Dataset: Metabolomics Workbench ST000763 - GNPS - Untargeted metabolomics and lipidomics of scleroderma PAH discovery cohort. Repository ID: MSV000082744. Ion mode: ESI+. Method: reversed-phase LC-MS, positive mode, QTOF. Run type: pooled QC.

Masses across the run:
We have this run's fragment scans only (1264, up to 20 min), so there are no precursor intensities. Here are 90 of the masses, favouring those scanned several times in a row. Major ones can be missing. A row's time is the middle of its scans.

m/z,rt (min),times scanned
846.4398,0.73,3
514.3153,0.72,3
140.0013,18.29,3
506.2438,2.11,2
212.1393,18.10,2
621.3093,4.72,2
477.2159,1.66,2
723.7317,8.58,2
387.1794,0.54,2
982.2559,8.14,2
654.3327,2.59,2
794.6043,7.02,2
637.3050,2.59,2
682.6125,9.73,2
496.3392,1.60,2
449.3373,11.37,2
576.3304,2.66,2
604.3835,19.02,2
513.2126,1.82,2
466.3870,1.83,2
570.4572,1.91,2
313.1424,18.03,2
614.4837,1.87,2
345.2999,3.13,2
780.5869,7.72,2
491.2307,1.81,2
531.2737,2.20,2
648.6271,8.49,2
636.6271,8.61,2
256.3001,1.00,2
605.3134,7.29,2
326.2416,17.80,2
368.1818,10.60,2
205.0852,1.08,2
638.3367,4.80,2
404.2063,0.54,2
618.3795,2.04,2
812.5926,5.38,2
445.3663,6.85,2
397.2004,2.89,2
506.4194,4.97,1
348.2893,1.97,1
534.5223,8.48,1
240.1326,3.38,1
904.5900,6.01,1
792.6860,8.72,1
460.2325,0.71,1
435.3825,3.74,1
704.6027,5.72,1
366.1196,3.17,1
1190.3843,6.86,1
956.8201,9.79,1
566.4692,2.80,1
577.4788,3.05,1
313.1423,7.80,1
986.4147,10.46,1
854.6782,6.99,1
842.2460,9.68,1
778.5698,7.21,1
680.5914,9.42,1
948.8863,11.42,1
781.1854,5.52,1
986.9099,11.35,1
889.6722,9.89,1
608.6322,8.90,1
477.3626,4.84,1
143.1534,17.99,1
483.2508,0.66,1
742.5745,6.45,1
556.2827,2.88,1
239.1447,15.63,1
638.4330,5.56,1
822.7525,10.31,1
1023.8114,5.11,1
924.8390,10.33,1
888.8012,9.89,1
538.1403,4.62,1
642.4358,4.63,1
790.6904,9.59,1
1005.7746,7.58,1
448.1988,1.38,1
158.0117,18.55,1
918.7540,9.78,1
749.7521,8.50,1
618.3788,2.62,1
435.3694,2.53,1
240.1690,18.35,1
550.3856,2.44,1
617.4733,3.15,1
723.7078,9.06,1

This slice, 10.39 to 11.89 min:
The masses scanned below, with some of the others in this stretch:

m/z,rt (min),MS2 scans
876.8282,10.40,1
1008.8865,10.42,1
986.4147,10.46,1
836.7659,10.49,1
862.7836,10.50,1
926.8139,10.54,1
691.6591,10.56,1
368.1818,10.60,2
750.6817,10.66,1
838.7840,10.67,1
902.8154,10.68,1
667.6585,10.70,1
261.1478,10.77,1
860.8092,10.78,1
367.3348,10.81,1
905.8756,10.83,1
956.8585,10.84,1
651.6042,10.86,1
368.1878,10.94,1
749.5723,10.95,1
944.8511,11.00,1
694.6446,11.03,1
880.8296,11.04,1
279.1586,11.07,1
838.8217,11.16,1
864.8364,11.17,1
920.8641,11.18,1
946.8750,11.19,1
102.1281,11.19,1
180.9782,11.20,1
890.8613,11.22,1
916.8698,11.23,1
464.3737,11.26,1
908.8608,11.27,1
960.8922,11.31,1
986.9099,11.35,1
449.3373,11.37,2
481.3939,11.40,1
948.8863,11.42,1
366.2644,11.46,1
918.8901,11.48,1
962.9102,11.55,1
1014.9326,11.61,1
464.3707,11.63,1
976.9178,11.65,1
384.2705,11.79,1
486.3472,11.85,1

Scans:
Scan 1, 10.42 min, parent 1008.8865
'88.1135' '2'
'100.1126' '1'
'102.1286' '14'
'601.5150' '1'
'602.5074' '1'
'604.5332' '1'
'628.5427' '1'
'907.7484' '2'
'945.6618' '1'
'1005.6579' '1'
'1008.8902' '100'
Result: Fragments with one fitting formula: 102.1286 C6H16N+, 100.1126 C6H14N+. No confident formula. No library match.

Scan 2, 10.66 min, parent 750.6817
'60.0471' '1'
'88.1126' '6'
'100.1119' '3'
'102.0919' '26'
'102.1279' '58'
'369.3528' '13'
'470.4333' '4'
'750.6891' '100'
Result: Fragments with one fitting formula: 102.1279 C6H16N+, 102.0919 C5H12NO+, 88.1126 C5H14N+. No confident formula. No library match.

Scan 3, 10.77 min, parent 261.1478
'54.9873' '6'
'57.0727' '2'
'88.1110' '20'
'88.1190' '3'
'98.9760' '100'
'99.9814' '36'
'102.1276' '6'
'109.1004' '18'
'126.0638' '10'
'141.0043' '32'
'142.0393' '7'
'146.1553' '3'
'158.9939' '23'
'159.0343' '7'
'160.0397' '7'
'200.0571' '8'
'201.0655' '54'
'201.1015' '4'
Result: Fragments with one fitting formula: 109.1004 C8H13+, 102.1276 C6H16N+. No confident formula. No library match.

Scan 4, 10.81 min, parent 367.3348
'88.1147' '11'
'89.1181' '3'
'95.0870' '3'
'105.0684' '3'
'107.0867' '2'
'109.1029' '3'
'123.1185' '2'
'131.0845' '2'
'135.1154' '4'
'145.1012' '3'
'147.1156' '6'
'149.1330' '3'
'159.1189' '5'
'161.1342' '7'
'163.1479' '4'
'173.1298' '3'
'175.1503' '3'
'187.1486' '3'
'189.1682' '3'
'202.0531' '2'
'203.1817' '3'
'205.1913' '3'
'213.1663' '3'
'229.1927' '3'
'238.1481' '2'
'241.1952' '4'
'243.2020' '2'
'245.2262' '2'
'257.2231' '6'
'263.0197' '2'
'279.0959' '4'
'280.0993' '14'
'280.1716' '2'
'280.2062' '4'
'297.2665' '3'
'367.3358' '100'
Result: Best ion formula, uncertain: C27H43+. A better scan would help confirm this.

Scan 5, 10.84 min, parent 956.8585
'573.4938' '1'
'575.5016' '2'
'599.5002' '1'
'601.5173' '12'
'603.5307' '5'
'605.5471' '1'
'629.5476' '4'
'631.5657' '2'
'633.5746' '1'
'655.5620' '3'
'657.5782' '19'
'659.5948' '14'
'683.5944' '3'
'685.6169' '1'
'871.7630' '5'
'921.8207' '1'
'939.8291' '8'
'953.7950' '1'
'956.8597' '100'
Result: Composition C61H114NO6+; not identified further. Likely class: Glycerolipids.
Annotated peaks:
  575.5016: C37H67O4+
  601.5173: C39H69O4+
  629.5476: C41H73O4+
  631.5657: C41H75O4+
  657.5782: C43H77O4+
  659.5948: C43H79O4+
  683.5944: C45H79O4+
  685.6169: C45H81O4+
  871.7630: C55H101NO6+•
  956.8597: precursor

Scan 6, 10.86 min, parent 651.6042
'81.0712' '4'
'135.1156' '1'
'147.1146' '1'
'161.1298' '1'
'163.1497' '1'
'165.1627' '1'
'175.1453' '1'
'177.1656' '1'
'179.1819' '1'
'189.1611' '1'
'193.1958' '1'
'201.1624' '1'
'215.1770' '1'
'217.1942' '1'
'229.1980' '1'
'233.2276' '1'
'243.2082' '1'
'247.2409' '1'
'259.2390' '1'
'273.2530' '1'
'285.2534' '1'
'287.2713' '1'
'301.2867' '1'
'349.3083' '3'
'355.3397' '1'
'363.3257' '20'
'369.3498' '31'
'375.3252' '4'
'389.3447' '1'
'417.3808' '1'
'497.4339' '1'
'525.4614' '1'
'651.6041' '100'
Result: Tentatively the lipid CE 18:1 (C45H78O2, [M+H]+).
Annotated peaks:
  349.3083: C23H41O2+
  363.3257: C24H43O2+
  369.3498: C27H45+
  375.3252: C25H43O2+
  651.6041: precursor

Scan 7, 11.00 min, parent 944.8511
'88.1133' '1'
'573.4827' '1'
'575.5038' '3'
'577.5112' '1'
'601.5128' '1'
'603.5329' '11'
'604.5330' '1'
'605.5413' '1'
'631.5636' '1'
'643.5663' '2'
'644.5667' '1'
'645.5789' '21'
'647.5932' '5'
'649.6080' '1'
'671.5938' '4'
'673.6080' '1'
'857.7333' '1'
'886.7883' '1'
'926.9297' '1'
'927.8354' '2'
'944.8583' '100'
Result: Best ion formula, uncertain: C60H112NO6+.

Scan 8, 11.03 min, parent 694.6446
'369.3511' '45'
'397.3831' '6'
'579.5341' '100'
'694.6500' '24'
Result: Best ion formula, uncertain: C47H84NO2+.

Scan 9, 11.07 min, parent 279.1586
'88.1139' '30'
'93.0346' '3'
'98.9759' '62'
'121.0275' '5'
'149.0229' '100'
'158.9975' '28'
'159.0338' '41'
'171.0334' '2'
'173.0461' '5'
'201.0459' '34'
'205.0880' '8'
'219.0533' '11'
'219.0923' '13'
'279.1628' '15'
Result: Reads as calcium adduct ion (CaC10H27N2O4+).

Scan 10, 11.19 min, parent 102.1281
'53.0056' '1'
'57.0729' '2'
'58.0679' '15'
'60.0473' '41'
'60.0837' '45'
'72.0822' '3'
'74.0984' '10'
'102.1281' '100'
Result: Best ion formula, uncertain: C6H16N+. Much of the strong signal is not assigned to this ion.

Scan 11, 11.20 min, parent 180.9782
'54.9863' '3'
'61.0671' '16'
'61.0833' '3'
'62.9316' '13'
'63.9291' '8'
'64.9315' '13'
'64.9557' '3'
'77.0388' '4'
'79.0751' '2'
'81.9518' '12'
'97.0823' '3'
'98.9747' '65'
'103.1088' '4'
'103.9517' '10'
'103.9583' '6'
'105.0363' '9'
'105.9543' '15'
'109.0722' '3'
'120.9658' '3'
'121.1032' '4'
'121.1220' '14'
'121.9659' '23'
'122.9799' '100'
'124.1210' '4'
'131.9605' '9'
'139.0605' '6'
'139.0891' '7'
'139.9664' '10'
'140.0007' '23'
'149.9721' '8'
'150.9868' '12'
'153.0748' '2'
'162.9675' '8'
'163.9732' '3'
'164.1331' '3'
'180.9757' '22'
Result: Likely inorganic or metal-containing ion.

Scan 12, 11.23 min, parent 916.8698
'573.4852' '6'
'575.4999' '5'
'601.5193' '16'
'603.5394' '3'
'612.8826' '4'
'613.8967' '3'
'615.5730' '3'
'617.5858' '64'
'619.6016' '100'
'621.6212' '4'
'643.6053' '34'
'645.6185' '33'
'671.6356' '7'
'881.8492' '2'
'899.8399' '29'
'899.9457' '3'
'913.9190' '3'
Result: Best ion formula, uncertain: C59H114NO5+.
Annotated peaks:
  617.5858: C41H77O3+
  619.6016: C41H79O3+
  621.6212: C41H81O3+
  643.6053: C43H79O3+
  645.6185: C43H81O3+
  671.6356: C45H83O3+
  899.8399: C59H111O5+ (NH3 lost)

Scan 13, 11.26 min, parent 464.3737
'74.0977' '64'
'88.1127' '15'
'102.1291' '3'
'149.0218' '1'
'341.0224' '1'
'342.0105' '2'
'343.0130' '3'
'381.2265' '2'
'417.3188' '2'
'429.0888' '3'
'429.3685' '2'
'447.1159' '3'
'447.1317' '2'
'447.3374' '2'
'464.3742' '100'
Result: Best ion formula, uncertain: C28H50NO4+. A better scan would help confirm this.

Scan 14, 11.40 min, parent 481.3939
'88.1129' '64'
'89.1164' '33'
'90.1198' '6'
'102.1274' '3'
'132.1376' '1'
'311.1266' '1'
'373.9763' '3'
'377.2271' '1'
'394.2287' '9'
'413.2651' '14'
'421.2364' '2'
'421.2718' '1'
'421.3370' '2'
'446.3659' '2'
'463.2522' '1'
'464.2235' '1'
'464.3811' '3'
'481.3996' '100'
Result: Fragments with one fitting formula: 102.1274 C6H16N+, 88.1129 C5H14N+. No confident formula. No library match.

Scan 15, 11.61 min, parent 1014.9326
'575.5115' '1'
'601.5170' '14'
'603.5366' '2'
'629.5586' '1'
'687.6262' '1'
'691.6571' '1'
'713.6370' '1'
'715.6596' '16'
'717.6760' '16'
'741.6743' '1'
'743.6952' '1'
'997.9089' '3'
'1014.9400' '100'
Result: Best ion formula, uncertain: C65H124NO6+.
Annotated peaks:
  601.5170: C39H69O4+
  603.5366: C39H71O4+
  691.6571: C45H87O4+
  715.6596: C47H87O4+
  717.6760: C47H89O4+
  741.6743: C49H89O4+
  1014.9400: precursor

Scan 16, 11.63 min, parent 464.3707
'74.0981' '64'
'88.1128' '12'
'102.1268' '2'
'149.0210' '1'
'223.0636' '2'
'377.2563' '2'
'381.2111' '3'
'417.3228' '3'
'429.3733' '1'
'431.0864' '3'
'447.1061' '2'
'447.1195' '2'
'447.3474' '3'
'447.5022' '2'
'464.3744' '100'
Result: Best ion formula, uncertain: C28H50NO4+. A better scan would help confirm this.

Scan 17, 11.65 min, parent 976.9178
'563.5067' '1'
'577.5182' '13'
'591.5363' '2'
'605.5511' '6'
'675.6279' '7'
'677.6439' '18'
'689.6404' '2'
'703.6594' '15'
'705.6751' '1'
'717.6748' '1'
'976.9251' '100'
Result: Ion C62H122NO6+, likely [M+NH4]+ of C62H118O6; structure open.
Annotated peaks:
  563.5067: C36H67O4+
  577.5182: C37H69O4+
  591.5363: C38H71O4+
  605.5511: C39H73O4+
  675.6279: C44H83O4+
  677.6439: C44H85O4+
  703.6594: C46H87O4+
  705.6751: C46H89O4+
  976.9251: precursor

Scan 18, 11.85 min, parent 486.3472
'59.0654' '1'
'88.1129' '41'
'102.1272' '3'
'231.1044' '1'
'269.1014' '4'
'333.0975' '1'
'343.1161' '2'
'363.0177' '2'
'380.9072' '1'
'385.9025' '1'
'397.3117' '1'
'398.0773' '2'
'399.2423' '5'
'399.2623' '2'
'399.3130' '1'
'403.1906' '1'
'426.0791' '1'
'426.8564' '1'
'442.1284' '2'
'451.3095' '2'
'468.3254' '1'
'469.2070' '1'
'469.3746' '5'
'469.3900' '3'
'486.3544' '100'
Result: Fragments with one fitting formula: 102.1272 C6H16N+, 88.1129 C5H14N+. No confident formula. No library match.

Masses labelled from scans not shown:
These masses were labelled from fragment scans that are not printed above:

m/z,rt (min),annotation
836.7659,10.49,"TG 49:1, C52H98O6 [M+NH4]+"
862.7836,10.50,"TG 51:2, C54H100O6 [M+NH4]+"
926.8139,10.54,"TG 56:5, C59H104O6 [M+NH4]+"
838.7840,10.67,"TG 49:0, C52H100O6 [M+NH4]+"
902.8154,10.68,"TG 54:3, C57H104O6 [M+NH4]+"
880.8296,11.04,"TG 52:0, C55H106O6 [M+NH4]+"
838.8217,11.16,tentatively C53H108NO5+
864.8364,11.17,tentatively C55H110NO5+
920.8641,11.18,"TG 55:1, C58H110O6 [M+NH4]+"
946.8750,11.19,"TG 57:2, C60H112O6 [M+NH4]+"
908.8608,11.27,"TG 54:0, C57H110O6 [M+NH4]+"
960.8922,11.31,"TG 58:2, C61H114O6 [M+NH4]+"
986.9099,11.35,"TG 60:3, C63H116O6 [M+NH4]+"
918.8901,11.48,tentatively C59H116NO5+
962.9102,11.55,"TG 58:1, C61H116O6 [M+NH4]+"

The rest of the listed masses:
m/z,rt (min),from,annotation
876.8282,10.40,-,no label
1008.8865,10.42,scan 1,no label
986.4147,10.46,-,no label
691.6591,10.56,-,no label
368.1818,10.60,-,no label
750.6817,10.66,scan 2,no label
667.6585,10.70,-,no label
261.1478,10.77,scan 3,no label
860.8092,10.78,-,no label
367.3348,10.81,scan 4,tentatively C27H43+
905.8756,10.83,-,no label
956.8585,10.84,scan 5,C61H114NO6+
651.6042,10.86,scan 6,"tentatively CE 18:1, C45H78O2 [M+H]+"
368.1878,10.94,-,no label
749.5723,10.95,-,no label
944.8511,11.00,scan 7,perhaps an isotope peak of C60H112NO6+
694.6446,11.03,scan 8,tentatively C47H84NO2+
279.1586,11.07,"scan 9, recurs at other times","probably a calcium adduct ion (perhaps background, or a peak's tail)"
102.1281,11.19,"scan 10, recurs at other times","tentatively C6H16N+ (the spectrum may be mixed) (perhaps background, or a peak's tail)"
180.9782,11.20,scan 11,probably an inorganic or metal-containing ion
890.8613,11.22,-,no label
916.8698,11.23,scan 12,tentatively C59H114NO5+
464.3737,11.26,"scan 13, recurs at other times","tentatively C28H50NO4+ (perhaps background, or a peak's tail)"
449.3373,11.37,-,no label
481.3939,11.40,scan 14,no label
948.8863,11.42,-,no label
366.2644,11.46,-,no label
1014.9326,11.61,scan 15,tentatively C65H124NO6+
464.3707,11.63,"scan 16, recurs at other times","tentatively C28H50NO4+ (perhaps background, or a peak's tail)"
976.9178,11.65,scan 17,probably C62H118O6 [M+NH4]+
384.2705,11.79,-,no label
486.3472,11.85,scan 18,no label